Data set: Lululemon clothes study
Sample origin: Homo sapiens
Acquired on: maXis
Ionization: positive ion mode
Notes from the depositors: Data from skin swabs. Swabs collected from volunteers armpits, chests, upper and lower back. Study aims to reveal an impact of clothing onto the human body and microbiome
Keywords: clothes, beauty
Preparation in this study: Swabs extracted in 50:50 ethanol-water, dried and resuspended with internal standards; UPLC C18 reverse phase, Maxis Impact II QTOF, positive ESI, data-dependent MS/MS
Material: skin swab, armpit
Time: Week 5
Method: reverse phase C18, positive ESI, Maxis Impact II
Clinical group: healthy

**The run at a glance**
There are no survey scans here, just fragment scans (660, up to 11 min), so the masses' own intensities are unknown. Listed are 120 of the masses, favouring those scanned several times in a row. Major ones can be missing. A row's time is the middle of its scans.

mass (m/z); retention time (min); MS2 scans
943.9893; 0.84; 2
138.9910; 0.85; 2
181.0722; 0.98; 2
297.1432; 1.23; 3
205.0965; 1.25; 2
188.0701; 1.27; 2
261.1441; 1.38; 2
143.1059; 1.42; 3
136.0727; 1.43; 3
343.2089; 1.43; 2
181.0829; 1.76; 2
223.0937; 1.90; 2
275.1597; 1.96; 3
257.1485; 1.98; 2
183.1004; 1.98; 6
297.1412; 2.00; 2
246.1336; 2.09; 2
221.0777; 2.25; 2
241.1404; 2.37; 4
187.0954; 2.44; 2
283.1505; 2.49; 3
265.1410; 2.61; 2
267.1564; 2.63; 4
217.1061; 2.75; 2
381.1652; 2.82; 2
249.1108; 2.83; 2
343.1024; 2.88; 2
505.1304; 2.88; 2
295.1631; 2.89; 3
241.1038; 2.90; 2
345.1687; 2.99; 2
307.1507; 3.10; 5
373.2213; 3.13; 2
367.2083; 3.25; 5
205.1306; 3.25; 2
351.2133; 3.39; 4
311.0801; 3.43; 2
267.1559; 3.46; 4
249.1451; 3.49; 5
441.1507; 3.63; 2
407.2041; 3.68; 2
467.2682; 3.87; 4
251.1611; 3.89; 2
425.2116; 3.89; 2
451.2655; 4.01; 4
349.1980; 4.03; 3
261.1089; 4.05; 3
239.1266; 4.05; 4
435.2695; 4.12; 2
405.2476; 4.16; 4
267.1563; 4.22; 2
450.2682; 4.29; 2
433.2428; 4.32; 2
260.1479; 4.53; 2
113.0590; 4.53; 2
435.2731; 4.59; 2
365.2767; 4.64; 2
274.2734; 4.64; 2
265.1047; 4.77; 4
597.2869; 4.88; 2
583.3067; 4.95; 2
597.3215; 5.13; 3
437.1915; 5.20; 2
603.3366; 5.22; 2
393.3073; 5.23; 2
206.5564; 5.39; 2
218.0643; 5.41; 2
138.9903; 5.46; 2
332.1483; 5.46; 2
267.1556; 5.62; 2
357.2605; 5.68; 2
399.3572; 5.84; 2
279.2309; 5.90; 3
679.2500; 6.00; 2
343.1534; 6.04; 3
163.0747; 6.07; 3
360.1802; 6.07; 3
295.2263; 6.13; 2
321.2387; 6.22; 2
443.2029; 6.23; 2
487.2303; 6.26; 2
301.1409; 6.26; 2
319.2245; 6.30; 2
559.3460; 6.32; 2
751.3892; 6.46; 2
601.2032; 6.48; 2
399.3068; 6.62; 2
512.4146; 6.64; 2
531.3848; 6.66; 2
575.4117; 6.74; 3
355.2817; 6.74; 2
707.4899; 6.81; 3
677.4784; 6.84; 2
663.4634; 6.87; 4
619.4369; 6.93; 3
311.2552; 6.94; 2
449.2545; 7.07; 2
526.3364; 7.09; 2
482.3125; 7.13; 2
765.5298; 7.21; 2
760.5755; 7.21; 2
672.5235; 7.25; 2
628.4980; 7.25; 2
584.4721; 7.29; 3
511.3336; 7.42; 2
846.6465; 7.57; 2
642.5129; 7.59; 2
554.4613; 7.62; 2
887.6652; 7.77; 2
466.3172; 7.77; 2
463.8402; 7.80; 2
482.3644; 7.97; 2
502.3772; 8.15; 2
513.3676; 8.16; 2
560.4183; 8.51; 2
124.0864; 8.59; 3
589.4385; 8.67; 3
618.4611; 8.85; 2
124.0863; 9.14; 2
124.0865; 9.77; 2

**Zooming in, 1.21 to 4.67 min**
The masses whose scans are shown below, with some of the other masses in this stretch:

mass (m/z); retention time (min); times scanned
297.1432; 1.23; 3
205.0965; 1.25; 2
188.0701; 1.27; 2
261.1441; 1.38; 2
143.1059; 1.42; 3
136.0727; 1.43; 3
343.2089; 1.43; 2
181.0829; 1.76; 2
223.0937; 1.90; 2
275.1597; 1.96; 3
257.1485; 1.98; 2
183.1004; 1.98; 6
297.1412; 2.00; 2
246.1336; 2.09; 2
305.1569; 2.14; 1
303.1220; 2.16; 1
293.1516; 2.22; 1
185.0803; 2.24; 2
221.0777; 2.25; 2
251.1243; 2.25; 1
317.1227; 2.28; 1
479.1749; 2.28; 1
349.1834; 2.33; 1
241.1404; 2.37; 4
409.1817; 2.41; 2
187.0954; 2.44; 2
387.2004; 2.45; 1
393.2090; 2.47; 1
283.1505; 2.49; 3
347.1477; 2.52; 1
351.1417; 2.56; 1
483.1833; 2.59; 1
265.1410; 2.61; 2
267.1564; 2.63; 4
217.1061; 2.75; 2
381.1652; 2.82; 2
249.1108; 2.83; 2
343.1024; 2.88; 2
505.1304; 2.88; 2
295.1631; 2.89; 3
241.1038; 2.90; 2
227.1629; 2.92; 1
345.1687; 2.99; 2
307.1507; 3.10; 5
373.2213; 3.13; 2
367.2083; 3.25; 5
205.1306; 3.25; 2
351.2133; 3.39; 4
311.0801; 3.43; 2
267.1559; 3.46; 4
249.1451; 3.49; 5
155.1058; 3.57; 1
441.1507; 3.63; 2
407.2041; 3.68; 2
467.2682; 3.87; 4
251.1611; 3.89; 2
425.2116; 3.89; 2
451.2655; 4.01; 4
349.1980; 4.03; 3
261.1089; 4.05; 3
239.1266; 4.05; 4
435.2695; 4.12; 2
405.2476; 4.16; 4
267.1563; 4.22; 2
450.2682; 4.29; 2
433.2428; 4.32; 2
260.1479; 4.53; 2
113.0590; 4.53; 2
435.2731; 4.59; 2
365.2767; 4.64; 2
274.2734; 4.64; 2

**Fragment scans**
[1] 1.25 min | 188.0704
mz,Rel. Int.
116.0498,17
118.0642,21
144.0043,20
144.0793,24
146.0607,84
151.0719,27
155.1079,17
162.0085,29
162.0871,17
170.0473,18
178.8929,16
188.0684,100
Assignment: Composition C11H10NO2+; not identified further.
Annotated peaks: 116.0498: C8H6N+ (C3H4O2 lost) | 118.0642: C8H8N+ (C3H2O2 lost) | 144.0793: C10H10N+ (CO2 lost) | 146.0607: C9H8NO+ (C2H2O lost)

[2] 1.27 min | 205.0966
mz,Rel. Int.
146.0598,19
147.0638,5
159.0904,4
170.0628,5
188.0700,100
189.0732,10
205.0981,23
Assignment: Likely Tryptophan, NC(Cc1c[nH]c2ccccc12)C(=O)O (C11H12N2O2, [M+H]+). Likely class: Indoles and derivatives.
Annotated peaks: 146.0598: C9H8NO+ (C2H5NO lost) | 159.0904: C10H11N2+ tryptophan immonium | 188.0700: C11H10NO2+ (NH3 lost) | 205.0981: C11H13N2O2+ (precursor)
Chance of each structure for C11H12N2O2 [M+H]+: Tryptophan, NC(Cc1c[nH]c2ccccc12)C(=O)O: 0.81 | none of these: 0.19

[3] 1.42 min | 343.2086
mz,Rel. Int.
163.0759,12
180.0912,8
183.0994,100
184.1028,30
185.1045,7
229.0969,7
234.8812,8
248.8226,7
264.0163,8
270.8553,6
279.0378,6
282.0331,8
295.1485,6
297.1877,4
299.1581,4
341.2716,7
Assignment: Composition C16H32NaO6+; not identified further.
Annotated peaks: 163.0759: C10H11O2+ | 183.0994: C8H16NaO3+

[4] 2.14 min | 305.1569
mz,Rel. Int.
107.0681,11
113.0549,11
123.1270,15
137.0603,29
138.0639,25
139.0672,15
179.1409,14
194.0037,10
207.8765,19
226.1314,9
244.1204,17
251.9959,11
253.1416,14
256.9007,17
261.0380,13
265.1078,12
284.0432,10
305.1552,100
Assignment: Composition C12H26NaO7+; not identified further. Another ion of the same compound would help confirm this.

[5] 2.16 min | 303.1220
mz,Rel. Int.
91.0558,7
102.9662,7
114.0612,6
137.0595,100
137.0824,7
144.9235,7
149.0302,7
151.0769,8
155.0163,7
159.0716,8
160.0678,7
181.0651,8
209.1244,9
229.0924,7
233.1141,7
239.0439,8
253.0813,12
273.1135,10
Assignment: Ion formula probably C17H19O5+.
Annotated peaks: 91.0558: C7H7+ | 137.0595: C8H9O2+ | 137.0824: C5H13O4+ | 151.0769: C9H11O2+ | 181.0651: C13H9O+ | 273.1135: C16H17O4+ (CH2O lost)

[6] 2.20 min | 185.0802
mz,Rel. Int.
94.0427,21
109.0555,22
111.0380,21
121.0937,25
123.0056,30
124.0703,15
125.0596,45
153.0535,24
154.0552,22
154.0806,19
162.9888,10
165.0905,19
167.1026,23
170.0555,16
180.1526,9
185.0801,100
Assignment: Composition C9H13O4+; not identified further. A better scan would help confirm this.

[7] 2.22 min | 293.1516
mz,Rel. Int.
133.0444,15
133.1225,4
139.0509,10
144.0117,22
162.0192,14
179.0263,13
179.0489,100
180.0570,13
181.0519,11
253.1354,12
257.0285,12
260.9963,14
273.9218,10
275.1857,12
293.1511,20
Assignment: [M+H]+ of C12H24N2O4S; a weak lead is S-(1-hydroxy-3-methylhexan-3-yl)-cysteinylglycine, CCCC(C)(CCO)SCC(N)C(=O)NCC(=O)O or something close to it. A better scan would help confirm this.
Annotated peaks: 133.0444: C4H9N2OS+ | 133.1225: C7H17O2+ | 139.0509: C6H7N2O2+ | 144.0117: C5H6NO2S+ | 179.0489: C5H11N2O3S+ | 293.1511: C12H25N2O4S+ (precursor)

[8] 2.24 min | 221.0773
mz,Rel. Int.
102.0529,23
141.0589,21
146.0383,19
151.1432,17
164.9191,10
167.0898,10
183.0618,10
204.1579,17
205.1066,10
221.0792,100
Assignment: Ion formula probably C10H14NaO4+. Another ion of the same compound would help confirm this. Some main peaks are unassigned, so the spectrum may be mixed.

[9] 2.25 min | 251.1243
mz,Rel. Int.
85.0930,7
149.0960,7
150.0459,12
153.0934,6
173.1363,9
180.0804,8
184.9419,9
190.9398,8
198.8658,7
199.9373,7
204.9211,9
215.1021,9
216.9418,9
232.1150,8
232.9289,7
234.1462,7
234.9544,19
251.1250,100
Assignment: Ion formula probably C12H20NaO4+. A better scan would help confirm this.

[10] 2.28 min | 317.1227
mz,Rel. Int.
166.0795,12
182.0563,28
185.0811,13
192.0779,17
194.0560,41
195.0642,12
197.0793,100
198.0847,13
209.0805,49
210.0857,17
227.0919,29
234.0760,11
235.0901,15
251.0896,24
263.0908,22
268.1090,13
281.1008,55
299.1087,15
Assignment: Composition C14H21O8+; not identified further. Possibly formed in the source.
Annotated peaks: 185.0811: C9H13O4+ | 195.0642: C10H11O4+ | 197.0793: C10H13O4+ | 209.0805: C11H13O4+ | 227.0919: C11H15O5+ (C3H6O3 lost) | 251.0896: C13H15O5+ | 263.0908: C14H15O5+ (3 H2O lost) | 281.1008: C14H17O6+ (2 H2O lost)

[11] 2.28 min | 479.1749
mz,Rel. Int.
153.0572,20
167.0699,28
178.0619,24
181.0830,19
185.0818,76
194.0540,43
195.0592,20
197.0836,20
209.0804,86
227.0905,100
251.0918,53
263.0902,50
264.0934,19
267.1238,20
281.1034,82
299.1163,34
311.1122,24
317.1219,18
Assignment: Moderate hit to Kelampayoside A, COc1cc(OC2OC(COC3OCC(O)(CO)C3O)C(O)C(O)C2O)cc(OC)c1OC; C20H30O13 as [M+H]+. The formula is firmer than the structure. The isomer 2-[(3,4,5-trihydroxyoxan-2-yl)oxymethyl]-6-(3,4,5-trimethoxyphenoxy)oxane-3,4,5-triol (COc1cc(OC2OC(COC3OCC(O)C(O)C3O)C(O)C(O)C2O)cc(OC)c1OC) fits about as well.
Annotated peaks: 167.0699: C9H11O3+ | 185.0818: C9H13O4+ | 209.0804: C11H13O4+ | 227.0905: C11H15O5+ | 251.0918: C13H15O5+ | 263.0902: C14H15O5+ | 281.1034: C14H17O6+ | 311.1122: C15H19O7+

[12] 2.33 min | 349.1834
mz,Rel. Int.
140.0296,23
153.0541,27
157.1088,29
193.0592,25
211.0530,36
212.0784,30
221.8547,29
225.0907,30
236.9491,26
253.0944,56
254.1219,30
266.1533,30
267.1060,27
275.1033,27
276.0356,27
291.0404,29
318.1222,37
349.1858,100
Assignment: Ion formula probably C14H30NaO8+. Another ion of the same compound would help confirm this. Some main peaks are unassigned, so the spectrum may be mixed.

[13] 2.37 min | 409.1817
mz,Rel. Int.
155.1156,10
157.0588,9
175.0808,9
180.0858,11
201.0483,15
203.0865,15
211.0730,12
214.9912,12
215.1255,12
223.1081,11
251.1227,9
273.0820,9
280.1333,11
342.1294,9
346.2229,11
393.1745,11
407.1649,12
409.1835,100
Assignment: Ion formula probably C19H30NaO8+. Another ion of the same compound would help confirm this.

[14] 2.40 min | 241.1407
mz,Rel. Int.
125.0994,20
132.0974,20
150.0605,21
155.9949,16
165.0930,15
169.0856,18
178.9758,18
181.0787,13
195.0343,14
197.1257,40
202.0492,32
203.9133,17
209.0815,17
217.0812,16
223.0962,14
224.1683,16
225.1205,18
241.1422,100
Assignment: Ion formula probably C13H21O4+. A better scan would help confirm this. Some main peaks are unassigned, so the spectrum may be mixed.

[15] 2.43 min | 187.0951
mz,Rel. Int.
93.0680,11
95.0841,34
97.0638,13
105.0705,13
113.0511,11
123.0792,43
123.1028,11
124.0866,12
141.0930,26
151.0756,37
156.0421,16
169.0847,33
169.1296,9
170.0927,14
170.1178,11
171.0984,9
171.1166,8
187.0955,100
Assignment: Ion C9H15O4+, likely [M+H]+ of C9H14O4; structure open.
Annotated peaks: 95.0841: C7H11+ (C2H4O4 lost) | 97.0638: C6H9O+ (C3H6O3 lost) | 105.0705: C8H9+ | 123.0792: C8H11O+ (CH2O2 + H2O lost) | 151.0756: C9H11O2+ (2 H2O lost) | 169.0847: C9H13O3+ (H2O lost) | 187.0955: C9H15O4+ (precursor)

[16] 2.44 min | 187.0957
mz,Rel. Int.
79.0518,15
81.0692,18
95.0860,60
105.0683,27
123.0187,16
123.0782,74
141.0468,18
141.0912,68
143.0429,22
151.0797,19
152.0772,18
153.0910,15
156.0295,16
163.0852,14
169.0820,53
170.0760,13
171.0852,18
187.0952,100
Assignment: Composition C9H15O4+; not identified further. A better scan would help confirm this.

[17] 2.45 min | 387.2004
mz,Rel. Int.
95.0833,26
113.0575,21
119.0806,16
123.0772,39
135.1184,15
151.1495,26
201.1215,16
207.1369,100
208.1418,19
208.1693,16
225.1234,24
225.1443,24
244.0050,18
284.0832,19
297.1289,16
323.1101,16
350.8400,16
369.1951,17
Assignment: Ion formula probably C19H31O8+. A better scan would help confirm this. Some main peaks are unassigned, so the spectrum may be mixed.

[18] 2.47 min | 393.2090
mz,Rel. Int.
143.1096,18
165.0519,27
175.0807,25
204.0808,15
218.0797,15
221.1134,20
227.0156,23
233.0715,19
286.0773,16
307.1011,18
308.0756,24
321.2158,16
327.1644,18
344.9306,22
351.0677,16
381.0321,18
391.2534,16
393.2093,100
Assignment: Ion formula probably C16H34NaO9+. Another ion of the same compound would help confirm this. Some main peaks are unassigned, so the spectrum may be mixed.

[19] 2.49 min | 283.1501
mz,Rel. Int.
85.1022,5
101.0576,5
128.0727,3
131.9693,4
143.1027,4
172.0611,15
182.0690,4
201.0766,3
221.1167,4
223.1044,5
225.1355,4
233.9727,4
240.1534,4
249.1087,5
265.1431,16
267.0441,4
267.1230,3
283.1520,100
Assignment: Ion formula probably C15H23O5+. A better scan would help confirm this.

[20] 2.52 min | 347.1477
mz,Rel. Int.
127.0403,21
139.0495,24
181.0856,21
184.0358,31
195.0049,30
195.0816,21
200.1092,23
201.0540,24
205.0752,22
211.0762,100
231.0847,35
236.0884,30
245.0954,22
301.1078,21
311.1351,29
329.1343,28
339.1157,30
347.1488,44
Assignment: Ion formula probably C19H23O6+. A better scan would help confirm this. Some main peaks are unassigned, so the spectrum may be mixed.

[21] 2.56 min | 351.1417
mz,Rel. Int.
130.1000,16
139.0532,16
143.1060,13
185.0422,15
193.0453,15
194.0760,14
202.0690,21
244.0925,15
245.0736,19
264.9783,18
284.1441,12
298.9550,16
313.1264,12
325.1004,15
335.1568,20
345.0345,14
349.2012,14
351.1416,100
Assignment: Ion formula probably C16H24NaO7+. Another ion of the same compound would help confirm this.

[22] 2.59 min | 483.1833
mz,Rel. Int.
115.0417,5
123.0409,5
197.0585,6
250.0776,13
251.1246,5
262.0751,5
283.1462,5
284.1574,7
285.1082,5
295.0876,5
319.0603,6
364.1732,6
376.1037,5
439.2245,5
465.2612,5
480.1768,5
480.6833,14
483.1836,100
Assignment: Ion C21H32NaO11+, likely [M+Na]+ of C21H32O11; structure open. Another ion of the same compound would help confirm this.
Annotated peaks: 123.0409: C5H8NaO2+ | 251.1246: C12H20NaO4+ | 285.1082: C15H18NaO4+ | 319.0603: C10H16NaO10+ | 483.1836: C21H32NaO11+ (precursor)

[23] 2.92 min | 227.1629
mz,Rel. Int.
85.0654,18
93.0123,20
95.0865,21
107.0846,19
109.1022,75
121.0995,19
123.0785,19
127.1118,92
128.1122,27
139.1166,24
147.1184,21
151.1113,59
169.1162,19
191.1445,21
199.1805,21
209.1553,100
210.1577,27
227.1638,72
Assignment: Composition C13H23O3+; not identified further.
Annotated peaks: 85.0654: C5H9O+ | 95.0865: C7H11+ | 107.0846: C8H11+ | 109.1022: C8H13+ | 121.0995: C9H13+ | 127.1118: C8H15O+ | 147.1184: C11H15+ | 151.1113: C10H15O+ (C3H8O2 lost) | 191.1445: C13H19O+ (2 H2O lost) | 209.1553: C13H21O2+ (H2O lost) | 227.1638: C13H23O3+ (precursor)

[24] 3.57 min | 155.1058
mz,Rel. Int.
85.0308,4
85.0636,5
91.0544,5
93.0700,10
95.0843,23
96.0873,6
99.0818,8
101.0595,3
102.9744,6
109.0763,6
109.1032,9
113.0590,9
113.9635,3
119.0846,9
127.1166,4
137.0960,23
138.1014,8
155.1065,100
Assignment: Ion C9H15O2+, likely [M+H]+ of C9H14O2; structure open. Likely class: Lactones.
Annotated peaks: 85.0636: C5H9O+ (C4H6O lost) | 91.0544: C7H7+ | 93.0700: C7H9+ (C2H6O2 lost) | 95.0843: C7H11+ (C2H4O2 lost) | 99.0818: C6H11O+ (C3H4O lost) | 101.0595: C5H9O2+ (C4H6 lost) | 113.0590: C6H9O2+ (C3H6 lost) | 119.0846: C9H11+ (2 H2O lost) | 137.0960: C9H13O+ (H2O lost) | 155.1065: C9H15O2+ (precursor)
Chance of each structure for C9H14O2 [M+H]+: Octahydrocoumarin, trans-(-)-, O=C1CCC2CCCCC2O1: 0.33 | 5-pent-1-enyloxolan-2-one, CCCC=CC1CCC(=O)O1: 0.18 | 5-(3-methylbut-1-enyl)oxolan-2-one, CC(C)C=CC1CCC(=O)O1: 0.05 | 5-(2,2-dimethylcyclopropyl)oxolan-2-one, CC1(C)CC1C1CCC(=O)O1: 0.03 | none of these: 0.41

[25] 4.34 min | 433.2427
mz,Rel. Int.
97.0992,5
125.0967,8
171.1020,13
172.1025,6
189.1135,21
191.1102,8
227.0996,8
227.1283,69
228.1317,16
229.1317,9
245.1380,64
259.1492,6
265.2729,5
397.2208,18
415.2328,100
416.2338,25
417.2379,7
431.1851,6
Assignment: Ion formula probably C21H37O9+.
Annotated peaks: 125.0967: C8H13O+ | 171.1020: C9H15O3+ | 189.1135: C9H17O4+ | 227.1283: C12H19O4+ | 245.1380: C12H21O5+ | 397.2208: C21H33O7+ (2 H2O lost) | 415.2328: C21H35O8+ (H2O lost)

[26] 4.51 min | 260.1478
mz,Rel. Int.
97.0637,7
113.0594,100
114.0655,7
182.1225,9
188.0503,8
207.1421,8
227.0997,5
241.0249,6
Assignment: Composition C12H22NO5+; not identified further.
Annotated peaks: 97.0637: C6H9O+ | 113.0594: C6H9O2+

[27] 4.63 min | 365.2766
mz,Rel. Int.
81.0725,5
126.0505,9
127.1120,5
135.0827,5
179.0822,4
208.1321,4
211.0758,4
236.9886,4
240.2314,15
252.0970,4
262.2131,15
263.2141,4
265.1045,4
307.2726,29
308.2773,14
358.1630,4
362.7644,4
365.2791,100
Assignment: Lauramidopropyl betaine, CCCCCCCCCCCC(=O)NCCC[N+](C)(C)CC(=O)[O-] or a close isomer (C19H38N2O3, [M+Na]+).
Annotated peaks: 127.1120: C8H15O+ | 208.1321: C10H19NNaO2+ | 240.2314: C15H30NO+ | 262.2131: C15H29NNaO+ | 365.2791: C19H38N2NaO3+ (precursor)

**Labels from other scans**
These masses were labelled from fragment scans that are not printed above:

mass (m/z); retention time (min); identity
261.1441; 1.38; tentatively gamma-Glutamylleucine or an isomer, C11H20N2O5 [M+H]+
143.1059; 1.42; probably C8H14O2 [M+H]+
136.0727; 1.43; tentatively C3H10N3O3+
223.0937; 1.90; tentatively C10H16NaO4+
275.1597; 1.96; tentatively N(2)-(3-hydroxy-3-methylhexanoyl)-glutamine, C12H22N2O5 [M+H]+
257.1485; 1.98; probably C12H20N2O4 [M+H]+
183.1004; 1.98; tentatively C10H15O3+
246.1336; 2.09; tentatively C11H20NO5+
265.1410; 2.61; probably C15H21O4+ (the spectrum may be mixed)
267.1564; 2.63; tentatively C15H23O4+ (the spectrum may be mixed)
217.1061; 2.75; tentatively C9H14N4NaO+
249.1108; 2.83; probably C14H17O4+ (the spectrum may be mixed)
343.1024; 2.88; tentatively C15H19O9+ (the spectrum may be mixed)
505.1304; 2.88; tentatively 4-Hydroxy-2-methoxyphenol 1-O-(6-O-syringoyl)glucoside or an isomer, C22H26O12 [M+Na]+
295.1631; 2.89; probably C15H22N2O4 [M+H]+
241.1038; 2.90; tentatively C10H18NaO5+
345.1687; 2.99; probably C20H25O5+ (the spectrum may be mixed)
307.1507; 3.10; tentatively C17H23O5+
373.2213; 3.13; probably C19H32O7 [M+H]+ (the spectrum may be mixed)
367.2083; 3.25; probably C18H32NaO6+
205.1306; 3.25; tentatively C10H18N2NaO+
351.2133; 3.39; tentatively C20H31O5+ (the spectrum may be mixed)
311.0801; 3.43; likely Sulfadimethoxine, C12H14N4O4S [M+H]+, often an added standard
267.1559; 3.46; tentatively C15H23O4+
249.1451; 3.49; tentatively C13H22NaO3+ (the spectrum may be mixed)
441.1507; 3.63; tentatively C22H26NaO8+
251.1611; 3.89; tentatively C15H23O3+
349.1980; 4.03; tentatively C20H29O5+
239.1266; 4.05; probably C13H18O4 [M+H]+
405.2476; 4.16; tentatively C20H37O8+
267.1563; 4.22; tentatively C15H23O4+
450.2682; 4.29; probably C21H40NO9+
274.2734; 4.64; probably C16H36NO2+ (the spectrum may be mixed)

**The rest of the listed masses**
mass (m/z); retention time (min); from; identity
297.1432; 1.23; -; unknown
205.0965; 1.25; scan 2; likely Tryptophan, C11H12N2O2 [M+H]+
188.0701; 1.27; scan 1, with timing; probably [M+H-NH3]+ of the molecule that gives 205.0965 (likely Tryptophan)
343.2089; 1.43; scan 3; C16H32NaO6+
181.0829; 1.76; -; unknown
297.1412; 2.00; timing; probably [M+Na]+ of the molecule that gives 275.1597 (tentatively N(2)-(3-hydroxy-3-methylhexanoyl)-glutamine)
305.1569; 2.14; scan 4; probably C12H26NaO7+
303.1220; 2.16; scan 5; tentatively C17H19O5+
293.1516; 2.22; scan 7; tentatively S-(1-hydroxy-3-methylhexan-3-yl)-cysteinylglycine or an isomer, C12H24N2O4S [M+H]+
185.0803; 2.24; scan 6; probably C9H13O4+
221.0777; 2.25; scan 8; tentatively C10H14NaO4+ (the spectrum may be mixed)
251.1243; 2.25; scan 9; tentatively C12H20NaO4+
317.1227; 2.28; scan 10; C14H21O8+
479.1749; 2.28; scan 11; tentatively Kelampayoside A or an isomer, C20H30O13 [M+H]+
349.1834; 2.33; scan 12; tentatively C14H30NaO8+ (the spectrum may be mixed)
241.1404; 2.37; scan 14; tentatively C13H21O4+ (the spectrum may be mixed)
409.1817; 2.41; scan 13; tentatively C19H30NaO8+
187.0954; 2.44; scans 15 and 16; probably C9H14O4 [M+H]+
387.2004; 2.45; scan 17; tentatively C19H31O8+ (the spectrum may be mixed)
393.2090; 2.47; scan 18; tentatively C16H34NaO9+ (the spectrum may be mixed)
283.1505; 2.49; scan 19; tentatively C15H23O5+
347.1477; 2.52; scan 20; tentatively C19H23O6+ (the spectrum may be mixed)
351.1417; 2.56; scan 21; tentatively C16H24NaO7+
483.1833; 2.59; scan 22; probably C21H32O11 [M+Na]+
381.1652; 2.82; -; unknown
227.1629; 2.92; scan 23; C13H23O3+
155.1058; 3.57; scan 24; probably C9H14O2 [M+H]+
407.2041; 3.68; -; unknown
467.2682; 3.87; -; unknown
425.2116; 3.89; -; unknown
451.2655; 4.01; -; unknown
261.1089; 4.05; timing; probably [M+Na]+ of the molecule that gives 239.1266 (C13H18O4)
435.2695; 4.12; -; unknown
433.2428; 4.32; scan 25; tentatively C21H37O9+
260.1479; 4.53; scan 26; C12H22NO5+
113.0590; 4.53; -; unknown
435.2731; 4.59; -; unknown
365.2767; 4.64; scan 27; Lauramidopropyl betaine or an isomer, C19H38N2O3 [M+Na]+, usually a lab contaminant

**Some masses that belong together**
- At 1.25 min, 2 masses probably come from one molecule, likely Tryptophan (C11H12N2O2): 205.0965 [M+H]+ and 188.0701 [M+H-NH3]+.
- At 1.96 min, 2 masses probably come from one molecule, tentatively N(2)-(3-hydroxy-3-methylhexanoyl)-glutamine (C12H22N2O5): 275.1597 [M+H]+ and 297.1412 [M+Na]+.
- At 4.05 min, 2 masses probably come from one molecule, C13H18O4: 239.1266 [M+H]+ and 261.1089 [M+Na]+.